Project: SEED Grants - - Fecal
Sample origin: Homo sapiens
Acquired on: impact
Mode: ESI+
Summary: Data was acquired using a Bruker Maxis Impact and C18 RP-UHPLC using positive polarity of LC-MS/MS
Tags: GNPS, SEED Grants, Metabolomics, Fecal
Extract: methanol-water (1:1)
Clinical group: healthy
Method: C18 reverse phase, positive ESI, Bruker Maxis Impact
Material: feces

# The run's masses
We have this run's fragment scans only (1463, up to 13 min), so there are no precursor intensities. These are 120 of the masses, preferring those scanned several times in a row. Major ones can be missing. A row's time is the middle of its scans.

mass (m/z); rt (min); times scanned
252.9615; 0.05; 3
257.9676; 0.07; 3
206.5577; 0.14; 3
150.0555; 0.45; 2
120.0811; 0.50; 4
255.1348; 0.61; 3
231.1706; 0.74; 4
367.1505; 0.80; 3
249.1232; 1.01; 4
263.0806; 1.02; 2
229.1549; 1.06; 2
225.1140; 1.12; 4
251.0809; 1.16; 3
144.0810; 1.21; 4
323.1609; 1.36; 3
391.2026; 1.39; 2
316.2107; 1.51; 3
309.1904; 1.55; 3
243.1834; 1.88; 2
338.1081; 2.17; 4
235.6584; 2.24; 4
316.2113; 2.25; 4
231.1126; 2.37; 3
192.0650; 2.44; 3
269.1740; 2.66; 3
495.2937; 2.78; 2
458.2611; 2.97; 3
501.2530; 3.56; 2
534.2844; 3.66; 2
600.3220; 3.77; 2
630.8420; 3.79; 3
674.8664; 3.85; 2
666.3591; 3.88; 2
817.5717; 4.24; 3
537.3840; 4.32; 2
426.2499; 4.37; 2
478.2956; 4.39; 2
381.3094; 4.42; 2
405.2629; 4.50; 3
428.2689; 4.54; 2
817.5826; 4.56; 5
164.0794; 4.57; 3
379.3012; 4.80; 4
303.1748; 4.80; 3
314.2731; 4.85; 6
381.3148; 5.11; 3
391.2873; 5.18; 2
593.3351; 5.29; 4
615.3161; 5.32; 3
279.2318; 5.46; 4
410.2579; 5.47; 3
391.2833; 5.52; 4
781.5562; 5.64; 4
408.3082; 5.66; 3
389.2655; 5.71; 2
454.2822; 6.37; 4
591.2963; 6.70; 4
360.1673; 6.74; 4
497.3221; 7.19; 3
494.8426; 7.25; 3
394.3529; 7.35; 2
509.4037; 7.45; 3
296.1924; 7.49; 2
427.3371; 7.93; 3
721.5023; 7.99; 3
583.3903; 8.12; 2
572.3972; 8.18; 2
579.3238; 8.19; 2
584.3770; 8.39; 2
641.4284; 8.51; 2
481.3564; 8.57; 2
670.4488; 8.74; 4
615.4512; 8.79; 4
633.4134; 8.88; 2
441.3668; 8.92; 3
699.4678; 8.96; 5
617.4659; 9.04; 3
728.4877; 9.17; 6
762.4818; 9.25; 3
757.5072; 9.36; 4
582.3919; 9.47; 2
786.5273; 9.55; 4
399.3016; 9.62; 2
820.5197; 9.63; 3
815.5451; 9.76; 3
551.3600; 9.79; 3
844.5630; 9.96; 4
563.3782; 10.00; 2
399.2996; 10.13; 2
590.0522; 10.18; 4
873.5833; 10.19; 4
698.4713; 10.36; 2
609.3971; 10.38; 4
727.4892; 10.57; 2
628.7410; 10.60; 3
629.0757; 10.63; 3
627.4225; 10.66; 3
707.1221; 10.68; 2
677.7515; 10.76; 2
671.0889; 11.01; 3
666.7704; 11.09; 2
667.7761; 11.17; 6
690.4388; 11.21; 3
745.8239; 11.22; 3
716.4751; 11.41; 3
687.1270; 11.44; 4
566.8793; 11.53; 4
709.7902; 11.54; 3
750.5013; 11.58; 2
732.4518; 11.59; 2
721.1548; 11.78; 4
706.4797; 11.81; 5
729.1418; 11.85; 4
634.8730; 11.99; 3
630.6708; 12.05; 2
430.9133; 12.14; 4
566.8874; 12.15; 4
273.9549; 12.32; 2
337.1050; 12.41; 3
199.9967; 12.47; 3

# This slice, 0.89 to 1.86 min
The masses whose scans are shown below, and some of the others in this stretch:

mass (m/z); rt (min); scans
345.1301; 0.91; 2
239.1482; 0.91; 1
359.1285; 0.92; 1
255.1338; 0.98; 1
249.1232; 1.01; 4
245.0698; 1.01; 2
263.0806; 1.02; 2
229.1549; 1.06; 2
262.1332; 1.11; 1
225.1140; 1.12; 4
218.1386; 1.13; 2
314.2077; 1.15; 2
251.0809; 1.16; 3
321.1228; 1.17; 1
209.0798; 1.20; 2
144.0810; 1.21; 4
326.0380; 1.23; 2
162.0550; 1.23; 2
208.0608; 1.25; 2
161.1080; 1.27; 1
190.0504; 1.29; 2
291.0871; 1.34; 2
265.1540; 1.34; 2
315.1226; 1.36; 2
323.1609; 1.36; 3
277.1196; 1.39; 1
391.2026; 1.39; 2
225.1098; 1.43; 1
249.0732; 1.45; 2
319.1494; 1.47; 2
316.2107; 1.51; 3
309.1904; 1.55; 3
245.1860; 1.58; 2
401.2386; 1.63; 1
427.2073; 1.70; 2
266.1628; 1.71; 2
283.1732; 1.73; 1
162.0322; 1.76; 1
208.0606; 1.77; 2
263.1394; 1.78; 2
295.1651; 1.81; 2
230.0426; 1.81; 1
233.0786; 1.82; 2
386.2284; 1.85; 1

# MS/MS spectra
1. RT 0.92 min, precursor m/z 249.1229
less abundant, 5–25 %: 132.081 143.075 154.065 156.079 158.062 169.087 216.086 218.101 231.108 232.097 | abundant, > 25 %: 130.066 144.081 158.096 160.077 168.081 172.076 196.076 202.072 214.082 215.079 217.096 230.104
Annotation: Likely formula C13H16N2O3 ([M+H]+, ion C13H17N2O3+). This scan alone may not settle the call.
Candidates for C13H16N2O3 [M+H]+, with the chance of each:
2-amino-3-[2-(2-hydroxyethyl)-1H-indol-3-yl]propanoic acid, NC(Cc1c(CCO)[nH]c2ccccc12)C(=O)O, p=0.19
NC(CC12COCC1Nc1ccccc12)C(=O)O, p=0.05
NC(CC12CCOC1Nc1ccccc12)C(=O)O, p=0.03
NC(CC12OCCC1Nc1ccccc12)C(=O)O, p=0.03
something else, p=0.70
Peak assignments:
232.097 C13H14NO3+ loss of NH3
217.096 C12H13N2O2+ loss of CH4O
196.076 C13H10NO+ loss of 2 H2O + NH3
172.076 C11H10NO+ loss of C2H7NO2
169.087 C9H13O3+ loss of C4H4N2
168.081 C12H10N+
160.077 C10H10NO+ loss of C3H7NO2
158.096 C11H12N+ loss of C2H5NO3
158.062 C10H8NO+ loss of C3H9NO2
154.065 C11H8N+
144.081 C10H10N+ loss of C3H7NO3
132.081 C9H10N+ loss of C4H7NO3
130.066 C9H8N+ loss of C4H9NO3

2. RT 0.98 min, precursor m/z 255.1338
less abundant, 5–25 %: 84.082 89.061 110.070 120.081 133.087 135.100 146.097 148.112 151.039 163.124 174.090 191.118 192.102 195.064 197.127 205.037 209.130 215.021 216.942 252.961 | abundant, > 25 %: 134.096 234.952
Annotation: Best ion formula, uncertain: C12H19N2O4+.
Peak assignments:
209.130 C11H17N2O2+ loss of CH2O2
197.127 C10H17N2O2+ loss of C2H2O2
195.064 C10H11O4+ loss of C2H8N2
192.102 C11H14NO2+ loss of CH5NO2
191.118 C11H15N2O+ loss of CH2O2 + H2O
174.090 C11H12NO+
163.124 C10H15N2+ loss of C2H4O4
151.039 C8H7O3+ loss of C4H12N2O
148.112 C10H14N+ loss of C2H5NO4
146.097 C10H12N+ loss of C2H7NO4
134.096 C9H12N+ loss of C3H7NO4
133.087 C6H13O3+ loss of C6H6N2O
120.081 C8H10N+ loss of C4H9NO4
89.061 C4H9O2+ loss of C8H10N2O2
84.082 C5H10N+ loss of C7H9NO4

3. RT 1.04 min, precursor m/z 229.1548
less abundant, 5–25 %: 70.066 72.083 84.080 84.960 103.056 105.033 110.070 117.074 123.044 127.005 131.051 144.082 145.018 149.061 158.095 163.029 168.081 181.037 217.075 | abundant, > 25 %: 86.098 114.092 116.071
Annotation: Likely formula C11H20N2O3 ([M+H]+, ion C11H21N2O3+). Likely class: Carboxylic acids and derivatives.
Candidates for C11H20N2O3 [M+H]+, with the chance of each:
Leucylproline, CC(C)CC(N)C(=O)N1CCCC1C(=O)O, p=0.16
H-Ile-Pro-OH, CCC(C)C(N)C(=O)N1CCCC1C(=O)O, p=0.04
something else, p=0.80
Peak assignments:
158.095 C11H12N+
144.082 C10H10N+
123.044 C7H7O2+
116.071 C5H10NO2+ loss of C6H11NO
114.092 C6H12NO+ loss of C5H9NO2
105.033 C7H5O+
103.056 C8H7+
86.098 C5H12N+ loss of C6H9NO3
84.080 C5H10N+ loss of C6H11NO3
72.083 C4H10N+ loss of C7H11NO3
70.066 C4H8N+ loss of C7H13NO3

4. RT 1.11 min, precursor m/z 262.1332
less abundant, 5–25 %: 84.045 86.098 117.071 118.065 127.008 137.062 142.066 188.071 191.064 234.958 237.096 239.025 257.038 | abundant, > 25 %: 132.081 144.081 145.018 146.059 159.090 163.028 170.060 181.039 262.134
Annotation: By mass alone: 86.098 C5H12N+.

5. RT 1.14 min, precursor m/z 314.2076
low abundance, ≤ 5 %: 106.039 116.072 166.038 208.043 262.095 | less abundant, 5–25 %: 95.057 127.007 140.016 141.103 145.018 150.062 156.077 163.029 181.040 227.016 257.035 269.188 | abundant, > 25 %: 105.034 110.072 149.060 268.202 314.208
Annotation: Best ion formula, uncertain: C15H28N3O4+.
Peak assignments:
314.208 precursor
269.188 C14H25N2O3+ loss of CH3NO
268.202 C14H26N3O2+ loss of CH2O2
156.077 C6H10N3O2+ loss of C9H18O2
149.060 C9H9O2+
141.103 C7H13N2O+ loss of C8H15NO3
116.072 C5H10NO2+ loss of C10H18N2O2
110.072 C5H8N3+
105.034 C7H5O+

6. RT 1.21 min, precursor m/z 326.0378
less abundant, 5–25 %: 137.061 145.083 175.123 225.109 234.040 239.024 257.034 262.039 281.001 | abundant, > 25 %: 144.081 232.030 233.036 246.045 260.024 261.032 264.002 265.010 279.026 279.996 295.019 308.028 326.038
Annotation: Likely Urothion, CSc1c(C(O)CO)sc2nc3nc(N)[nH]c(=O)c3nc12 (C11H11N5O3S2, [M+H]+).
Candidates for C11H11N5O3S2 [M+H]+, with the chance of each:
Urothion, CSc1c(C(O)CO)sc2nc3nc(N)[nH]c(=O)c3nc12, p=0.77
something else, p=0.23
Peak assignments:
326.038 precursor
308.028 C11H10N5O2S2+ loss of H2O
279.996 C9H6N5O2S2+ loss of C2H6O
264.002 C9H6N5OS2+ from *c1sc2nc3nc(N)[nH]c(=O)c3nc2c1SC
262.039 C10H8N5O2S+ loss of CH4OS
260.024 C10H6N5O2S+
246.045 C10H8N5OS+ loss of CH4O2S
239.024 C8H7N4O3S+ loss of C3H5NS
232.030 C9H6N5OS+ loss of C2H6O2S
137.061 C8H9O2+ loss of C3H3N5OS2

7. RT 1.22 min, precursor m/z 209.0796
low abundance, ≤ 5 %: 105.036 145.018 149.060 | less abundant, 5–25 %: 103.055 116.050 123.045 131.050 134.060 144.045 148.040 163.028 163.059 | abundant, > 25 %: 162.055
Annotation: Ion formula C11H13O4+; adduct and structure open. This scan alone may not settle the call. Much of the strong signal is not assigned to this ion.

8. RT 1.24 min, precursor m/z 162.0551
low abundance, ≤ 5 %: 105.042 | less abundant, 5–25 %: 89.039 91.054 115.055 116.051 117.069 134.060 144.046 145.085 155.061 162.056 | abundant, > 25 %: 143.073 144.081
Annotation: Ion formula C9H8NO2+; adduct and structure open. Possibly formed in the source. Much of the strong signal is not assigned to this ion.

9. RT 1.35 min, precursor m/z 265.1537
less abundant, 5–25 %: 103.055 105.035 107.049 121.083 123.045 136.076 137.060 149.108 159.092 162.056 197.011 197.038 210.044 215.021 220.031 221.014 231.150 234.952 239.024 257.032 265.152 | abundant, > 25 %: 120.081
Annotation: Likely formula C14H20N2O3 ([M+H]+, ion C14H21N2O3+). Likely class: Carboxylic acids and derivatives.
Peak assignments:
162.056 C9H8NO2+ loss of C5H13NO
159.092 C10H11N2+ loss of C4H10O3
149.108 C9H13N2+ loss of C5H8O3
137.060 C8H9O2+ loss of C6H12N2O
136.076 C8H10NO+ loss of C6H11NO2
123.045 C7H7O2+ loss of C7H14N2O
120.081 C8H10N+ loss of C6H11NO3
107.049 C7H7O+ loss of C7H14N2O2
105.035 C7H5O+ loss of C7H16N2O2
103.055 C8H7+ loss of C6H14N2O3

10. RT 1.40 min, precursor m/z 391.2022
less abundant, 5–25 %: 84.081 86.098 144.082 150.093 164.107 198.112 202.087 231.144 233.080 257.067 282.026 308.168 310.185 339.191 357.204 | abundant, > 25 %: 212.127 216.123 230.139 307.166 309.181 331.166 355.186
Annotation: By mass alone: 86.098 C5H12N+, 84.081 C5H10N+.

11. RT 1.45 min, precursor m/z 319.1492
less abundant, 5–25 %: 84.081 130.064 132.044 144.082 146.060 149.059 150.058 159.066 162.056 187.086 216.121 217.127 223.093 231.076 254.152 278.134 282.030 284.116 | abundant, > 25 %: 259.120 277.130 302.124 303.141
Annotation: Reads as metal adduct ion.

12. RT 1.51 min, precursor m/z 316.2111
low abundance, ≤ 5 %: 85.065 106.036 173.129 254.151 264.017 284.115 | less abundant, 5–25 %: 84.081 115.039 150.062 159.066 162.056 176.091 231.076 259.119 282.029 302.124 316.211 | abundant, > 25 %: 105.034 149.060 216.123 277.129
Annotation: [M+H]+ of C16H29NO5; a weak lead is COC(=O)CCC(=O)OCCN1C(C)(C)CC(O)CC1(C)C or something close to it.
Candidates for C16H29NO5 [M+H]+, with the chance of each:
COC(=O)CCC(=O)OCCN1C(C)(C)CC(O)CC1(C)C, p=0.41
C=C(CC(=O)OC)OOCCN1C(C)(C)CC(O)CC1(C)C, p=0.07
COC(=O)CCC(=O)OCCN1C(C)(C)CCC(O)C1(C)C, p=0.05
something else, p=0.47
Peak assignments:
316.211 precursor
216.123 C10H18NO4+ loss of C6H12O
176.091 C7H14NO4+ loss of C9H16O
162.056 C9H8NO2+
159.066 C7H11O4+ loss of C9H19NO
149.060 C9H9O2+
115.039 C5H7O3+
105.034 C7H5O+
85.065 C5H9O+
84.081 C5H10N+

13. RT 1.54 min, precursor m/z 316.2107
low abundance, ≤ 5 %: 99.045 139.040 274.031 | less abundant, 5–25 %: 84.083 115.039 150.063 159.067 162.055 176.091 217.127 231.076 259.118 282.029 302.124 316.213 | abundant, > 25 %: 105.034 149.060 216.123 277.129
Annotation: [M+H]+ of C16H29NO5; a weak lead is COC(=O)CCC(=O)OCCN1C(C)(C)CC(O)CC1(C)C or something close to it.
Candidates for C16H29NO5 [M+H]+, with the chance of each:
COC(=O)CCC(=O)OCCN1C(C)(C)CC(O)CC1(C)C, p=0.41
C=C(CC(=O)OC)OOCCN1C(C)(C)CC(O)CC1(C)C, p=0.07
COC(=O)CCC(=O)OCCN1C(C)(C)CCC(O)C1(C)C, p=0.05
something else, p=0.47
Peak assignments:
316.213 precursor
216.123 C10H18NO4+ loss of C6H12O
176.091 C7H14NO4+ loss of C9H16O
162.055 C9H8NO2+
159.067 C7H11O4+ loss of C9H19NO
149.060 C9H9O2+
139.040 C7H7O3+
115.039 C5H7O3+
105.034 C7H5O+
99.045 C5H7O2+
84.083 C5H10N+

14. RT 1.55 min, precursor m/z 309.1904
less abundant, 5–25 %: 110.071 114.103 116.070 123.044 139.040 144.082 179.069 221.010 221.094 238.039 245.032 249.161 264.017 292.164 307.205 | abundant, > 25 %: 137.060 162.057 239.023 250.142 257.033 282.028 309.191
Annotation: Neutral losses: NH3 to 292.164. By mass alone: 116.070 C5H10NO2+. Ranked ion formulas (unconfirmed): C15H25N4O3+ 0.44.

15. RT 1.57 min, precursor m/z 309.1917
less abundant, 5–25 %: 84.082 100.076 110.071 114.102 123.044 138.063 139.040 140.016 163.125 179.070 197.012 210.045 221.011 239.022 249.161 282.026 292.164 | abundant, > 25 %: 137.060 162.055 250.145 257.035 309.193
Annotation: Likely formula C15H24N4O3 ([M+H]+, ion C15H25N4O3+). This scan alone may not settle the call.
Candidates for C15H24N4O3 [M+H]+, with the chance of each:
COc1cc(CCC(=O)NCCCCNC(=N)N)ccc1O (in silico), p=0.13
COc1ccc(CCC(=O)NCCCCNC(=N)N)cc1O (in silico), p=0.04
something else, p=0.83
Peak assignments:
309.193 precursor
292.164 C15H22N3O3+ loss of NH3
250.145 C14H20NO3+ loss of CH5N3
249.161 C14H21N2O2+ loss of CH4N2O
179.070 C10H11O3+ loss of C5H14N4
163.125 C10H15N2+ loss of C5H10N2O3
162.055 C9H8NO2+ loss of C6H17N3O
139.040 C7H7O3+ loss of C8H18N4
137.060 C8H9O2+ loss of C7H16N4O
123.044 C7H7O2+ loss of C8H18N4O
114.102 C5H12N3+ loss of C10H13NO3
110.071 C5H8N3+ loss of C10H17NO3
100.076 C5H10NO+
84.082 C5H10N+

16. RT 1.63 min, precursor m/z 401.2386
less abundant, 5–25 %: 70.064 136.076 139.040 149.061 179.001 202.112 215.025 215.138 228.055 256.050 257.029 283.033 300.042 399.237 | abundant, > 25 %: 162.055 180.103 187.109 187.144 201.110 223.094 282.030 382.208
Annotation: By mass alone: 70.064 C4H8N+.

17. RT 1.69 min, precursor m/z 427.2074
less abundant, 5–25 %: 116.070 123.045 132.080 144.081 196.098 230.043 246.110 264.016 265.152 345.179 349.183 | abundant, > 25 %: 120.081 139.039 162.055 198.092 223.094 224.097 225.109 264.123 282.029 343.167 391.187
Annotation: Neutral losses: 2 H2O to 391.187, C6H10O5 to 265.152. By mass alone: 116.070 C5H10NO2+.

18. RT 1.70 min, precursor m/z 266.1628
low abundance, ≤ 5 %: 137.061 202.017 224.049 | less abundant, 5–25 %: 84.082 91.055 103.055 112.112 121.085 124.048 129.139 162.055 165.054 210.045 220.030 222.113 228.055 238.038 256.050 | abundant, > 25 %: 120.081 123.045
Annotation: By mass alone: 129.139 C7H17N2+, 112.112 C7H14N+, 84.082 C5H10N+.

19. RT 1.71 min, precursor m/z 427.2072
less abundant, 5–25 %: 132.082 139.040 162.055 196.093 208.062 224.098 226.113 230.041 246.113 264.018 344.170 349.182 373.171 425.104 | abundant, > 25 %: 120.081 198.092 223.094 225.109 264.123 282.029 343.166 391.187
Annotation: Neutral losses: 2 H2O to 391.187.

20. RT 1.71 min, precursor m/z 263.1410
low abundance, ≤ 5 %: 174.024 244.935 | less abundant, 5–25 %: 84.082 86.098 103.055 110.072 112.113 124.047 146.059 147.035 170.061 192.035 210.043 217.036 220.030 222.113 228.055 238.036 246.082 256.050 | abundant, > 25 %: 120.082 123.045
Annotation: By mass alone: 112.113 C7H14N+, 86.098 C5H12N+, 84.082 C5H10N+. Ranked ion formulas (unconfirmed): C14H19N2O3+ 0.18.

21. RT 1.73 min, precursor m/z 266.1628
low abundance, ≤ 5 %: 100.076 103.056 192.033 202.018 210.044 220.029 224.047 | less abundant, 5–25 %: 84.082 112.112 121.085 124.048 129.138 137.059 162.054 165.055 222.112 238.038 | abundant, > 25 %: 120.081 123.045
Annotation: By mass alone: 129.138 C7H17N2+, 112.112 C7H14N+, 84.082 C5H10N+. Ranked ion formulas (unconfirmed): C12H20N5O2+ 0.12.

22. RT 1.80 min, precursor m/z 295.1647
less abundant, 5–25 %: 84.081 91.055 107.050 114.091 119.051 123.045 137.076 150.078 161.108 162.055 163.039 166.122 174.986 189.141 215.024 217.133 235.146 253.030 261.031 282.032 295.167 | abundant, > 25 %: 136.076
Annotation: Likely formula C15H22N2O4 ([M+H]+, ion C15H23N2O4+). Likely class: Carboxylic acids and derivatives.
Candidates for C15H22N2O4 [M+H]+, with the chance of each:
2-(6-aminohexanoylamino)-3-(4-hydroxyphenyl)propanoic acid, NCCCCCC(=O)NC(Cc1ccc(O)cc1)C(=O)O, p=0.45
H-Leu-Tyr-OH, CC(C)CC(N)C(=O)NC(Cc1ccc(O)cc1)C(=O)O, p=0.14
Ile-Tyr, CCC(C)C(N)C(=O)NC(Cc1ccc(O)cc1)C(=O)O, p=0.06
H-Tyr-Ile-OH, CCC(C)C(NC(=O)C(N)Cc1ccc(O)cc1)C(=O)O, p=0.05
2-(5-aminohexanoylamino)-3-(4-hydroxyphenyl)propanoic acid, CC(N)CCCC(=O)NC(Cc1ccc(O)cc1)C(=O)O, p=0.05
something else, p=0.25
Peak assignments:
295.167 precursor
235.146 C13H19N2O2+ loss of C2H4O2
217.133 C13H17N2O+ loss of C2H6O3
189.141 C12H17N2+ loss of C3H6O4
166.122 C10H16NO+ loss of C5H7NO3
163.039 C9H7O3+ loss of C6H16N2O
162.055 C9H8NO2+ loss of C6H15NO2
161.108 C10H13N2+ loss of C5H10O4
150.078 C5H12NO4+ loss of C10H11N
136.076 C8H10NO+ loss of C7H13NO3
123.045 C7H7O2+ loss of C8H16N2O2
119.051 C8H7O+ loss of C7H16N2O3
114.091 C6H12NO+ loss of C9H11NO3
107.050 C7H7O+ loss of C8H16N2O3
91.055 C7H7+
84.081 C5H10N+

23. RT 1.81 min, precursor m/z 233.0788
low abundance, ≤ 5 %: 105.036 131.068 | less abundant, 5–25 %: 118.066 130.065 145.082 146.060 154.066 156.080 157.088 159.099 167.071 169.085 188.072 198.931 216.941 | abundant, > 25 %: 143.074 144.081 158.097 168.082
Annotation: Ion formula C11H14NaO4+; adduct and structure open. Another ion of the same compound would help confirm this. Much of the strong signal is not assigned to this ion.

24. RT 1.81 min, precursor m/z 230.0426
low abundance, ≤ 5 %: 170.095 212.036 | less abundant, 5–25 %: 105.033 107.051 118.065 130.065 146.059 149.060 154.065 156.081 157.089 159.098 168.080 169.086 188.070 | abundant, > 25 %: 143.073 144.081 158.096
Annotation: Ion formula C10H9NNaO4+; adduct and structure open. Another ion of the same compound would help confirm this. Much of the strong signal is not assigned to this ion.

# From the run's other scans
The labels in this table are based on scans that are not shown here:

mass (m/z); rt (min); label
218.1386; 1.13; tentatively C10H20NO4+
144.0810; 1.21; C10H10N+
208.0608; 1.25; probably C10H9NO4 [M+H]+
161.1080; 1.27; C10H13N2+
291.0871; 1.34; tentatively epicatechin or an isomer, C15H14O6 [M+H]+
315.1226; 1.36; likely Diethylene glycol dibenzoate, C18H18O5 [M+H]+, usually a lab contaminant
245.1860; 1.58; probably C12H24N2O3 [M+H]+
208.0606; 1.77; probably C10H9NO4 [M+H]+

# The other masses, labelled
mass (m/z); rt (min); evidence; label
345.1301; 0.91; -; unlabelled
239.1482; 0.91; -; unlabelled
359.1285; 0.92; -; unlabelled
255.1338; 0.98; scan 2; tentatively C12H19N2O4+
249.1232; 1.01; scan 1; probably C13H16N2O3 [M+H]+
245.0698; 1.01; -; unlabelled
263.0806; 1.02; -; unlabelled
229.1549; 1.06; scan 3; probably C11H20N2O3 [M+H]+
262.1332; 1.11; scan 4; unlabelled
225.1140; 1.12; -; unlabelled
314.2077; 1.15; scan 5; tentatively C15H28N3O4+
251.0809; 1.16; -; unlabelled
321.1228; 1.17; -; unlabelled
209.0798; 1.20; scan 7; probably C11H13O4+ (the spectrum may be mixed)
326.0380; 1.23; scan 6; likely Urothion, C11H11N5O3S2 [M+H]+
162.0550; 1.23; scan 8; probably C9H8NO2+ (the spectrum may be mixed)
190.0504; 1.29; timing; probably [M+H-H2O]+ of the molecule that gives 208.0608 (C10H9NO4)
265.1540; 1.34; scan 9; probably C14H20N2O3 [M+H]+
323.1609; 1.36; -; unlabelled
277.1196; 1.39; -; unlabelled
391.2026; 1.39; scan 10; unlabelled
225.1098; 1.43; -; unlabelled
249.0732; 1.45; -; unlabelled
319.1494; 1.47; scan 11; probably a metal adduct ion
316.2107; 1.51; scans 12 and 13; tentatively COC(=O)CCC(=O)OCCN1C(C)(C)CC(O)CC1(C)C or an isomer, C16H29NO5 [M+H]+, usually a lab contaminant
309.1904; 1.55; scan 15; probably C15H24N4O3 [M+H]+
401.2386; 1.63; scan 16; unlabelled
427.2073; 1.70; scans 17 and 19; unlabelled
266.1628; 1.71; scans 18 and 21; unlabelled
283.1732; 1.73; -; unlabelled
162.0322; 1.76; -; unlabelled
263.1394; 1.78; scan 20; unlabelled
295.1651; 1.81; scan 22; probably C15H22N2O4 [M+H]+
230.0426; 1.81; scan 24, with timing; probably [M+Na]+ of the molecule that gives 208.0606 (C10H9NO4)
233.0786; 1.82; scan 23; probably C11H14NaO4+ (the spectrum may be mixed)
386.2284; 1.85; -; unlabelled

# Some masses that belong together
- At 1.25 min, 2 masses probably come from one molecule, C10H9NO4: 208.0608 [M+H]+ and 190.0504 [M+H-H2O]+.
- At 1.77 min, 2 masses probably come from one molecule, C10H9NO4: 208.0606 [M+H]+ and 230.0426 [M+Na]+.